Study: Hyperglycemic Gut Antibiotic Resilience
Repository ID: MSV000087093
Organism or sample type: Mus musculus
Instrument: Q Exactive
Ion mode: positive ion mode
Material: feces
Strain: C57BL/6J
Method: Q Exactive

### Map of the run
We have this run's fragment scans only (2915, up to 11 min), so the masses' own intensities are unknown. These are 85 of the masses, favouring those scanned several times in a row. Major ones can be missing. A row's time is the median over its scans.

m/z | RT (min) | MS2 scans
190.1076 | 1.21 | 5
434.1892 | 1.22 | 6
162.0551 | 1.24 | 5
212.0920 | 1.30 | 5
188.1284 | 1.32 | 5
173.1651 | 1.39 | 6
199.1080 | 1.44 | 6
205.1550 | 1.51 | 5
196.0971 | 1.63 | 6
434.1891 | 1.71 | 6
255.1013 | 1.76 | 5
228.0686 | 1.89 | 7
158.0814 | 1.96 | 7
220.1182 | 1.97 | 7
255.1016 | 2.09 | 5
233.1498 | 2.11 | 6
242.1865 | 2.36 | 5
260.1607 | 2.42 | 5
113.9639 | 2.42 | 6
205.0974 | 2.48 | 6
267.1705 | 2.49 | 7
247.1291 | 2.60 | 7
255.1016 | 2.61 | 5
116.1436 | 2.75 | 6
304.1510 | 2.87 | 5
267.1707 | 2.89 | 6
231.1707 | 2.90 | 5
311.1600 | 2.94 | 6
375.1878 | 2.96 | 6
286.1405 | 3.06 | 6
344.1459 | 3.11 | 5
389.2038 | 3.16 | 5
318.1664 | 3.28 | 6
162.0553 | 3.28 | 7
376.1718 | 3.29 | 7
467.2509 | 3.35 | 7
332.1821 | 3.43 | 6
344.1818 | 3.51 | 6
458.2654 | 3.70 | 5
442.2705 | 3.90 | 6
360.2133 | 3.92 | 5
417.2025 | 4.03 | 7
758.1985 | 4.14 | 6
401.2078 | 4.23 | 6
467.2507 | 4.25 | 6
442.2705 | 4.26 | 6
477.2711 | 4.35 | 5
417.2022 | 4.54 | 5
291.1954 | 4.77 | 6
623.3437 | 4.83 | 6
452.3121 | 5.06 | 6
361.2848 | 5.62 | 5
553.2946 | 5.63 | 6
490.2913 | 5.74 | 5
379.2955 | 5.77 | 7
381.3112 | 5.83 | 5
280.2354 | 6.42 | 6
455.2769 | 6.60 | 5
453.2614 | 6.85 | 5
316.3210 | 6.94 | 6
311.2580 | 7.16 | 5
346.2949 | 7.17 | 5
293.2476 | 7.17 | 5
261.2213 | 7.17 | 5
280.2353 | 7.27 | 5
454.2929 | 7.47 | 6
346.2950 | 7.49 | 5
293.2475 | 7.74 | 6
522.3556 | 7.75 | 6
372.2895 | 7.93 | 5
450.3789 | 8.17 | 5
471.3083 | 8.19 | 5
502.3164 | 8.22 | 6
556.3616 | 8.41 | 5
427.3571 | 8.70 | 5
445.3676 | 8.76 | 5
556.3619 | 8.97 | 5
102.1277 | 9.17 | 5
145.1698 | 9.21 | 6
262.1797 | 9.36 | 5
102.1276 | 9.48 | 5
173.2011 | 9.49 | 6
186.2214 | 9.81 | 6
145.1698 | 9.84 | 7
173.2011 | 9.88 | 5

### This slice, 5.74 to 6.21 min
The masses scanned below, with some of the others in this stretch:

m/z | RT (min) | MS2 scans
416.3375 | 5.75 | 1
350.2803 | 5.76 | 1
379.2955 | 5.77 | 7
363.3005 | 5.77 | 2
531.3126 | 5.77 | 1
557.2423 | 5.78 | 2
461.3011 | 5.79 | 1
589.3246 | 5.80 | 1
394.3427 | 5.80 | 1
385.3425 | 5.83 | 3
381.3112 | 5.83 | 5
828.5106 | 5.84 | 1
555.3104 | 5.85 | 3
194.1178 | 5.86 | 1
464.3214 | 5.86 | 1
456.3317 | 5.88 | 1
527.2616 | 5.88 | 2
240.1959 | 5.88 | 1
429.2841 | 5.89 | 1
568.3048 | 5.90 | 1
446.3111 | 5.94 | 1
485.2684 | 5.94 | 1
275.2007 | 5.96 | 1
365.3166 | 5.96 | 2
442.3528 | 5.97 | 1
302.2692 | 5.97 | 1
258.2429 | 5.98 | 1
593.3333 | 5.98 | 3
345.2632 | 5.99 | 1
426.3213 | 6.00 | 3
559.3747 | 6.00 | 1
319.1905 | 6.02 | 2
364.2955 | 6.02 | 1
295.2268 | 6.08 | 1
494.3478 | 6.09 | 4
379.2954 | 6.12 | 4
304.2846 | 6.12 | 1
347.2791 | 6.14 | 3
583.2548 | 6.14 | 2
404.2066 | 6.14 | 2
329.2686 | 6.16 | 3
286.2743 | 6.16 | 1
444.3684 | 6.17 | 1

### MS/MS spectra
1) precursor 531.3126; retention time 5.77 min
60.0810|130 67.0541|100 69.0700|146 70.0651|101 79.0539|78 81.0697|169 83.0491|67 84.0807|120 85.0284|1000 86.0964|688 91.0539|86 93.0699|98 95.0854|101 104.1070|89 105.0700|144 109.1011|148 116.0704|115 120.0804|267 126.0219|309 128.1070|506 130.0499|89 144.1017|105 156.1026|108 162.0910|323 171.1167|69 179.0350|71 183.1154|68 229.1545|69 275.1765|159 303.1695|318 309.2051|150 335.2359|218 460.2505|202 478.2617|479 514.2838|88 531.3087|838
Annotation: Low-mass fragments fit 171.1167 C13H15+, 144.1017 C7H14NO2+, 130.0499 C5H8NO3+, 128.1070 C7H14NO+, 120.0804 C8H10N+, 116.0704 C5H10NO2+, 109.1011 C8H13+, 105.0700 C8H9+, 104.1070 C5H14NO+, 95.0854 C7H11+, 93.0699 C7H9+, 91.0539 C7H7+, 86.0964 C5H12N+, 85.0284 C4H5O2+, 84.0807 C5H10N+, 83.0491 C5H7O+, 81.0697 C6H9+, 79.0539 C6H7+, 70.0651 C4H8N+, 69.0700 C5H9+, 67.0541 C5H7+, 60.0810 C3H10N+. Possible markers: 120.0804 (phenylalanine immonium), 86.0964 (leucine or isoleucine immonium), 85.0284 (the acylcarnitine marker).

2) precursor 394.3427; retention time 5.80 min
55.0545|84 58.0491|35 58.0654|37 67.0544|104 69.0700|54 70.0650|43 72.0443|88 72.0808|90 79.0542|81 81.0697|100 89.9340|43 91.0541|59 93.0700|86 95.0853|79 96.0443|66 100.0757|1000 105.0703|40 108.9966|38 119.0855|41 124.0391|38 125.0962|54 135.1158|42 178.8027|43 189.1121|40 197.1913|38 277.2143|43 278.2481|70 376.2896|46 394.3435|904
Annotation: Low-mass fragments fit 125.0962 C8H13O+, 100.0757 C5H10NO+, 96.0443 C5H6NO+, 95.0853 C7H11+, 93.0700 C7H9+, 91.0541 C7H7+, 81.0697 C6H9+, 79.0542 C6H7+, 72.0808 C4H10N+, 72.0443 C3H6NO+, 69.0700 C5H9+, 67.0544 C5H7+, 55.0545 C4H7+. Ranked ion formulas (unconfirmed): C23H44N3O2+, score 0.39.

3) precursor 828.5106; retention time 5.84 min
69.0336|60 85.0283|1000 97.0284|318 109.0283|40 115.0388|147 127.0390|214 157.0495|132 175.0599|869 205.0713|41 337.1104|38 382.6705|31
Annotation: C43H74NO14+; most likely C43H70O14 as [M+NH4]+. No structure assigned. Confidence 0.87.
Fragment ions: m/z 205.0713 C8H13O6+; m/z 175.0599 C7H11O5+; m/z 157.0495 C7H9O4+; m/z 127.0390 C6H7O3+; m/z 115.0388 C5H7O3+; m/z 97.0284 C5H5O2+; m/z 85.0283 C4H5O2+; m/z 69.0336 C4H5O+

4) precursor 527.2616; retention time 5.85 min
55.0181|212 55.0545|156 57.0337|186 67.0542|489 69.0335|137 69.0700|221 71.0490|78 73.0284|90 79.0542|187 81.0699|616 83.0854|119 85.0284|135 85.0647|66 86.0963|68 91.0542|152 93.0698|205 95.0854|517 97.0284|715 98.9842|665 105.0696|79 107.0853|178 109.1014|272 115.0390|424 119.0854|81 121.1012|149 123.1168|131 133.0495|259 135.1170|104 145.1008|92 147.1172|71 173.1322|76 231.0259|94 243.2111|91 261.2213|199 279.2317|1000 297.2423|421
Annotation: Ranked ion formulas (unconfirmed): C23H44O11P+, score 0.69; C28H40NaO8+, score 0.24. If right, neutral C23H43O11P, [M+H]+. Under C23H44O11P+: fragments: 297.2423 C18H33O3+, 279.2317 C18H31O2+, 261.2213 C18H29O+, 243.2111 C18H27+, 231.0259 C5H12O8P+, 173.1322 C13H17+, 147.1172 C11H15+, 145.1008 C11H13+, 135.1170 C10H15+, 133.0495 C5H9O4+, 123.1168 C9H15+, 121.1012 C9H13+, 119.0854 C9H11+, 115.0390 C5H7O3+, 109.1014 C8H13+, 107.0853 C8H11+, 105.0696 C8H9+, 98.9842 H4O4P+, 97.0284 C5H5O2+, 95.0854 C7H11+, 93.0698 C7H9+, 91.0542 C7H7+, 85.0647 C5H9O+, 85.0284 C4H5O2+, 83.0854 C6H11+, 81.0699 C6H9+, 79.0542 C6H7+, 73.0284 C3H5O2+, 71.0490 C4H7O+, 69.0700 C5H9+, 69.0335 C4H5O+, 67.0542 C5H7+, 57.0337 C3H5O+, 55.0545 C4H7+, 55.0181 C3H3O+.

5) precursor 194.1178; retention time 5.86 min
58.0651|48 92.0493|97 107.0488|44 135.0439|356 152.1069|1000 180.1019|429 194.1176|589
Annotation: Best ion formula, uncertain: C11H16NO2+. Confidence 0.74.
Fragment ions: m/z 194.1176 precursor; m/z 180.1019 C10H14NO2+; m/z 152.1069 C9H14NO+; m/z 135.0439 C8H7O2+; m/z 107.0488 C7H7O+; m/z 92.0493 C6H6N+; m/z 58.0651 C3H8N+

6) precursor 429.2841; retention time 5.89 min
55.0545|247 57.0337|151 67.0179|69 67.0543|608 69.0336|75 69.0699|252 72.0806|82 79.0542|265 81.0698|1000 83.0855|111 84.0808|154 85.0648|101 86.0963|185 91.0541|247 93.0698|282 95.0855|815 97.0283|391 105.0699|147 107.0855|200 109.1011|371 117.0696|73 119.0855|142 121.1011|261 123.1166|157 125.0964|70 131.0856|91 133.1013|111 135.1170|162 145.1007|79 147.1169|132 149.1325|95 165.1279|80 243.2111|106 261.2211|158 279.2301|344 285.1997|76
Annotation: Low-mass fragments fit 165.1279 C11H17O+, 149.1325 C11H17+, 147.1169 C11H15+, 145.1007 C11H13+, 135.1170 C10H15+, 133.1013 C10H13+, 131.0856 C10H11+, 125.0964 C8H13O+, 123.1166 C9H15+, 121.1011 C9H13+, 119.0855 C9H11+, 117.0696 C9H9+, 109.1011 C8H13+, 107.0855 C8H11+, 105.0699 C8H9+, 97.0283 C5H5O2+, 95.0855 C7H11+, 93.0698 C7H9+, 91.0541 C7H7+, 86.0963 C5H12N+, 85.0648 C5H9O+, 84.0808 C5H10N+, 83.0855 C6H11+, 81.0698 C6H9+, 79.0542 C6H7+, 72.0806 C4H10N+, 69.0699 C5H9+, 69.0336 C4H5O+, 67.0543 C5H7+, 67.0179 C4H3O+, 57.0337 C3H5O+, 55.0545 C4H7+. Possible markers: 91.0541 (benzyl or tropylium), 86.0963 (leucine or isoleucine immonium), 84.0808 (lysine or pipecolate immonium).

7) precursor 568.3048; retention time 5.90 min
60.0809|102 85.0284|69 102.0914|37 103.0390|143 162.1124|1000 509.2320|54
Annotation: Low-mass fragments fit 162.1124 C7H16NO3+, 103.0390 C4H7O3+, 85.0284 C4H5O2+, 60.0809 C3H10N+. Ranked ion formulas (unconfirmed): C36H42NO5+, score 0.36; C28H46N3O7S+, score 0.23.

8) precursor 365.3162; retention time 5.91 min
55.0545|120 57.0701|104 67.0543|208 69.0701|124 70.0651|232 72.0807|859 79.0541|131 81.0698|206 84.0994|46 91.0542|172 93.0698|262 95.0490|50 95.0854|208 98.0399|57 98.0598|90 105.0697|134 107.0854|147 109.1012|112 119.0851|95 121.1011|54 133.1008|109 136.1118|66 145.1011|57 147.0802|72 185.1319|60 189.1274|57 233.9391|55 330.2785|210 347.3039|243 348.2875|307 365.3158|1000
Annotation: A weak lead: FA 18:3;O amide of putrescine, C22H40N2O2, [M+H]+. Confidence 0.79.
Fragment ions: m/z 365.3158 precursor; m/z 330.2785 C22H36NO+; m/z 189.1274 C13H17O+; m/z 185.1319 C14H17+; m/z 147.0802 C10H11O+; m/z 145.1011 C11H13+; m/z 136.1118 C9H14N+; m/z 133.1008 C10H13+; m/z 121.1011 C9H13+; m/z 119.0851 C9H11+; m/z 109.1012 C8H13+; m/z 107.0854 C8H11+; m/z 105.0697 C8H9+; m/z 98.0598 C5H8NO+; m/z 95.0854 C7H11+; m/z 95.0490 C6H7O+; m/z 93.0698 C7H9+; m/z 91.0542 C7H7+; m/z 81.0698 C6H9+; m/z 79.0541 C6H7+; m/z 72.0807 C4H10N+; m/z 70.0651 C4H8N+; m/z 69.0701 C5H9+; m/z 67.0543 C5H7+; m/z 57.0701 C4H9+; m/z 55.0545 C4H7+

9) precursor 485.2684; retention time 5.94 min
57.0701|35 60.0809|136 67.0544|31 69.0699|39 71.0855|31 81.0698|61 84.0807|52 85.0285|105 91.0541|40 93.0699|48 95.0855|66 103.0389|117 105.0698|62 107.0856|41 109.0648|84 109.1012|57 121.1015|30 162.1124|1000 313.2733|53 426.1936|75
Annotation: Low-mass fragments fit 162.1124 C7H16NO3+, 109.1012 C8H13+, 109.0648 C7H9O+, 105.0698 C8H9+, 103.0389 C4H7O3+, 95.0855 C7H11+, 85.0285 C4H5O2+, 84.0807 C5H10N+, 81.0698 C6H9+, 60.0809 C3H10N+. Ranked ion formulas (unconfirmed): C24H41N2O6S+, score 0.33.

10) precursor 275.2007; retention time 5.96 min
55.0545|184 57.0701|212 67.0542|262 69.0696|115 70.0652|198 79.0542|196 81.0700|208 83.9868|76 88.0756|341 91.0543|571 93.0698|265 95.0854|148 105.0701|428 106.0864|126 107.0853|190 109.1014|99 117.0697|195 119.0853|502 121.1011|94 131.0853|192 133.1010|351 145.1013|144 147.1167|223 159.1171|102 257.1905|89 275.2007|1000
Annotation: Losses from the precursor: H2O to 257.1905. Low-mass fragments fit 159.1171 C12H15+, 147.1167 C11H15+, 145.1013 C11H13+, 133.1010 C10H13+, 131.0853 C10H11+, 121.1011 C9H13+, 119.0853 C9H11+, 117.0697 C9H9+, 109.1014 C8H13+, 107.0853 C8H11+, 105.0701 C8H9+, 95.0854 C7H11+, 93.0698 C7H9+, 91.0543 C7H7+, 81.0700 C6H9+, 79.0542 C6H7+, 70.0652 C4H8N+, 69.0696 C5H9+, 67.0542 C5H7+, 57.0701 C4H9+, 55.0545 C4H7+. Possible markers: 91.0543 (benzyl or tropylium), 70.0652 (proline immonium).

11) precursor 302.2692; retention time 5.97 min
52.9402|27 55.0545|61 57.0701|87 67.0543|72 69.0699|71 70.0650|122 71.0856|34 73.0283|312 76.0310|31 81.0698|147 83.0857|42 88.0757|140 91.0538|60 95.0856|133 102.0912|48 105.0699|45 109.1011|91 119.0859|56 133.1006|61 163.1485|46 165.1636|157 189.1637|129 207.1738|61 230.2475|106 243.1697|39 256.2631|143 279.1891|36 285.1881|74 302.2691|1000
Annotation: Composition C17H36NO3+; not identified further. This scan alone may not settle the call. Confidence 0.95.
Fragment ions: m/z 302.2691 precursor; m/z 256.2631 C16H34NO+; m/z 230.2475 C14H32NO+; m/z 207.1738 C14H23O+; m/z 189.1637 C14H21+; m/z 165.1636 C12H21+; m/z 163.1485 C12H19+; m/z 133.1006 C10H13+; m/z 119.0859 C9H11+; m/z 109.1011 C8H13+; m/z 105.0699 C8H9+; m/z 102.0912 C5H12NO+; m/z 95.0856 C7H11+; m/z 91.0538 C7H7+; m/z 88.0757 C4H10NO+; m/z 83.0857 C6H11+; m/z 81.0698 C6H9+; m/z 76.0310 C6H4+•; m/z 73.0283 C3H5O2+; m/z 71.0856 C5H11+; m/z 70.0650 C4H8N+; m/z 69.0699 C5H9+; m/z 67.0543 C5H7+; m/z 57.0701 C4H9+; m/z 55.0545 C4H7+

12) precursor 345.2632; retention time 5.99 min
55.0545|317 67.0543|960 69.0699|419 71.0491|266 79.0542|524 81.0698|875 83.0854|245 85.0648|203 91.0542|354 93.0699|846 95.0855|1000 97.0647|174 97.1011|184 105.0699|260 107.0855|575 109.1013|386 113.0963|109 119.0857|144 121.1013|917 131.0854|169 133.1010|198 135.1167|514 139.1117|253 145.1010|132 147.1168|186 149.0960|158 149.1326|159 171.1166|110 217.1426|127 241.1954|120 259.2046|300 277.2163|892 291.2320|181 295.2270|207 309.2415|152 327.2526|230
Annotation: A weak lead: FA 18:1;O3 methyl ester, C19H36O5, [M+H]+. Confidence 0.51.
Fragment ions: m/z 327.2526 C19H35O4+; m/z 309.2415 C19H33O3+; m/z 295.2270 C18H31O3+; m/z 291.2320 C19H31O2+; m/z 277.2163 C18H29O2+; m/z 259.2046 C18H27O+; m/z 241.1954 C18H25+; m/z 217.1426 C11H21O4+; m/z 171.1166 C13H15+; m/z 149.1326 C11H17+; m/z 149.0960 C10H13O+; m/z 147.1168 C11H15+; m/z 145.1010 C11H13+; m/z 139.1117 C9H15O+; m/z 135.1167 C10H15+; m/z 133.1010 C10H13+; m/z 131.0854 C10H11+; m/z 121.1013 C9H13+; m/z 119.0857 C9H11+; m/z 113.0963 C7H13O+; m/z 109.1013 C8H13+; m/z 107.0855 C8H11+; m/z 105.0699 C8H9+; m/z 97.1011 C7H13+; m/z 97.0647 C6H9O+; m/z 95.0855 C7H11+; m/z 93.0699 C7H9+; m/z 91.0542 C7H7+; m/z 85.0648 C5H9O+; m/z 83.0854 C6H11+; m/z 81.0698 C6H9+; m/z 79.0542 C6H7+; m/z 71.0491 C4H7O+; m/z 69.0699 C5H9+; m/z 67.0543 C5H7+; m/z 55.0545 C4H7+

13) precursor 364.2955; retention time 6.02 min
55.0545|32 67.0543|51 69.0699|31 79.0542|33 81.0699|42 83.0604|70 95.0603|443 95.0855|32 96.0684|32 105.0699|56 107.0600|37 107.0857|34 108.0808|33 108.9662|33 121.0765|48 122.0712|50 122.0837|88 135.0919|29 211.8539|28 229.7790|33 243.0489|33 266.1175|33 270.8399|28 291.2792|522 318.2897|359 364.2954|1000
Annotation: Best ion formula, uncertain: C21H38N3O2+. Confidence 0.71.
Fragment ions: m/z 364.2954 precursor; m/z 318.2897 C20H36N3+; m/z 291.2792 C19H35N2+; m/z 135.0919 C8H11N2+; m/z 122.0837 C7H10N2+•; m/z 122.0712 C6H8N3+; m/z 121.0765 C7H9N2+; m/z 108.0808 C7H10N+; m/z 107.0857 C8H11+; m/z 107.0600 C6H7N2+; m/z 105.0699 C8H9+; m/z 95.0855 C7H11+; m/z 95.0603 C5H7N2+; m/z 83.0604 C4H7N2+; m/z 81.0699 C6H9+; m/z 79.0542 C6H7+; m/z 69.0699 C5H9+; m/z 67.0543 C5H7+; m/z 55.0545 C4H7+
Structure candidates for C21H37N3O2 [M+H]+, most likely first: CCCCCCCCCCCCCCC1NC(C(=O)O)Cc2[nH]cnc21 (in silico) 0.12; something else 0.88

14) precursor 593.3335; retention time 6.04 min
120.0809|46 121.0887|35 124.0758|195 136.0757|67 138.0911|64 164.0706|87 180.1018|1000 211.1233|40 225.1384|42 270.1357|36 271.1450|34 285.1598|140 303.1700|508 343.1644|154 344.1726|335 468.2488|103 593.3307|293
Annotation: [M+H]+ of C33H44N4O6, probably Urobilinogen, CCC1=C(C)C(Cc2[nH]c(Cc3[nH]c(CC4NC(=O)C(C)=C4CC)c(C)c3CCC(=O)O)c(CCC(=O)O)c2C)NC1=O. Confidence 0.70. Likely class: Tetrapyrroles and derivatives.
Fragment ions: m/z 593.3307 precursor; m/z 468.2488 C26H34N3O5+; m/z 344.1726 C19H24N2O4+•; m/z 343.1644 C19H23N2O4+; m/z 303.1700 C17H23N2O3+; m/z 285.1598 C17H21N2O2+; m/z 225.1384 C15H17N2+; m/z 211.1233 C14H15N2+; m/z 180.1018 C10H14NO2+; m/z 164.0706 C9H10NO2+; m/z 138.0911 C8H12NO+; m/z 136.0757 C8H10NO+; m/z 124.0758 C7H10NO+; m/z 120.0809 C8H10N+
Structure candidates for C33H44N4O6 [M+H]+, most likely first: Urobilinogen, CCC1=C(C)C(Cc2[nH]c(Cc3[nH]c(CC4NC(=O)C(C)=C4CC)c(C)c3CCC(=O)O)c(CCC(=O)O)c2C)NC1=O 0.70; CCC1=C(C)C(Cc2[nH]c(Cc3[nH]c(CC4NC(=O)C(CC)=C4C)c(C)c3CCC(=O)O)c(CCC(=O)O)c2C)NC1=O 0.06; something else 0.24

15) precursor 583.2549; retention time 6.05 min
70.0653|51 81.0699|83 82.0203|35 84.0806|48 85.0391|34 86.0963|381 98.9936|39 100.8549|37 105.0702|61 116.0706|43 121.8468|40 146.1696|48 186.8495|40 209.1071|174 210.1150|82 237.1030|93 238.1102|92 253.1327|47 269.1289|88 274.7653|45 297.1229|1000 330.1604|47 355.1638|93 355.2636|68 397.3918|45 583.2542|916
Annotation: Best ion formula, uncertain: C33H35N4O6+. Confidence 0.77.
Fragment ions: m/z 583.2542 precursor; m/z 355.1638 C20H23N2O4+; m/z 330.1604 C21H20N3O+; m/z 297.1229 C17H17N2O3+; m/z 269.1289 C16H17N2O2+; m/z 253.1327 C16H17N2O+; m/z 237.1030 C15H13N2O+; m/z 209.1071 C14H13N2+; m/z 116.0706 C5H10NO2+; m/z 105.0702 C8H9+; m/z 86.0963 C5H12N+; m/z 84.0806 C5H10N+; m/z 81.0699 C6H9+; m/z 70.0653 C4H8N+

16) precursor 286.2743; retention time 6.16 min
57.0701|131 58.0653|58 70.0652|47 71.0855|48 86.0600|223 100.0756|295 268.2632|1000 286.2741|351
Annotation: C17H36NO2+; most likely C17H35NO2 as [M+H]+. No structure assigned. Confidence 0.90.
Fragment ions: m/z 286.2741 precursor; m/z 268.2632 C17H34NO+; m/z 100.0756 C5H10NO+; m/z 86.0600 C4H8NO+; m/z 71.0855 C5H11+; m/z 70.0652 C4H8N+; m/z 58.0653 C3H8N+; m/z 57.0701 C4H9+

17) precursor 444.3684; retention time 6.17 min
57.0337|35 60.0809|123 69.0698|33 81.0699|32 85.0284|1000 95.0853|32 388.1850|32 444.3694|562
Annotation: Fragments are those of a acylcarnitine. Mass fits CAR 18:0;O, C25H49NO5, as [M+H]+.
Fragment ions: m/z 444.3694 precursor; m/z 85.0284 C4H5O2+; m/z 60.0809 C3H10N+

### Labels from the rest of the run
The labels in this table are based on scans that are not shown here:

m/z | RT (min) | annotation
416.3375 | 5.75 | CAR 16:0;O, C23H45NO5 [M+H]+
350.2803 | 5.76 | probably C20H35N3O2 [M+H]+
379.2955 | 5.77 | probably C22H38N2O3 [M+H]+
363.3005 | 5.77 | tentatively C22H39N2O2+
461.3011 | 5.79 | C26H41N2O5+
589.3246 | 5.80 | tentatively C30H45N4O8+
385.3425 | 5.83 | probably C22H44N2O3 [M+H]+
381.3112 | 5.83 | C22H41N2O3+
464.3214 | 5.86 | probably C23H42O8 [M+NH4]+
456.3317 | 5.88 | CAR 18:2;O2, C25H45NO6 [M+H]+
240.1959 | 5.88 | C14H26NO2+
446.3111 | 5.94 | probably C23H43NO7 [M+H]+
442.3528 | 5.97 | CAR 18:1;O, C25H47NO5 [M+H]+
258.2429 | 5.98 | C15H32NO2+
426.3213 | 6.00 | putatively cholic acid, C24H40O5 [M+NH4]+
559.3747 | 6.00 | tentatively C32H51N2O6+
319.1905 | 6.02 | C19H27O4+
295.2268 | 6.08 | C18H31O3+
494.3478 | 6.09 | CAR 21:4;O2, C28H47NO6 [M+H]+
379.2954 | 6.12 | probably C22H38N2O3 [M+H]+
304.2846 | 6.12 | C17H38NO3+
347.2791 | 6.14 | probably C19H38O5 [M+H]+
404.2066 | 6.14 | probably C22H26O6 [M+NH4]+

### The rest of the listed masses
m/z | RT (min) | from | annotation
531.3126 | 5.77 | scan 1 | unassigned
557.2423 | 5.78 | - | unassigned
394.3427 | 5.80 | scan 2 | unassigned
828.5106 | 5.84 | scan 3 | probably C43H70O14 [M+NH4]+
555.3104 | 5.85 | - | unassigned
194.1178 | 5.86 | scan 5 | tentatively C11H16NO2+
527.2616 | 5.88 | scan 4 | unassigned
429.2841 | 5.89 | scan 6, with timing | probably [M+H-H2O]+ of the molecule that gives 464.3214 (C23H42O8)
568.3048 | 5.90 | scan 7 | unassigned
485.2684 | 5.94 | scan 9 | unassigned
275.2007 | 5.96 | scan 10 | unassigned
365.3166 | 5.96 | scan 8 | tentatively FA 18:3;O amide of putrescine, C22H40N2O2 [M+H]+
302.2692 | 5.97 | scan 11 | probably C17H36NO3+
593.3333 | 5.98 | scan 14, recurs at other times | likely Urobilinogen, C33H44N4O6 [M+H]+ (perhaps background, or a peak's tail)
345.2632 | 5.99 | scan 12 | tentatively FA 18:1;O3 methyl ester, C19H36O5 [M+H]+
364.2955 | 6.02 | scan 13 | tentatively C21H38N3O2+
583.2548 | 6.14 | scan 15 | tentatively C33H35N4O6+
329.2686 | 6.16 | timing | probably [M+H-H2O]+ of the molecule that gives 347.2791 (C19H38O5)
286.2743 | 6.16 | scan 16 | probably C17H35NO2 [M+H]+
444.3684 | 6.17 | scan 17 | CAR 18:0;O, C25H49NO5 [M+H]+

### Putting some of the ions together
- At 5.86 min, 2 masses probably come from one molecule, C23H42O8: 464.3214 [M+NH4]+ and 429.2841 [M+H-H2O]+.
- At 6.14 min, 2 masses probably come from one molecule, C19H38O5: 347.2791 [M+H]+ and 329.2686 [M+H-H2O]+.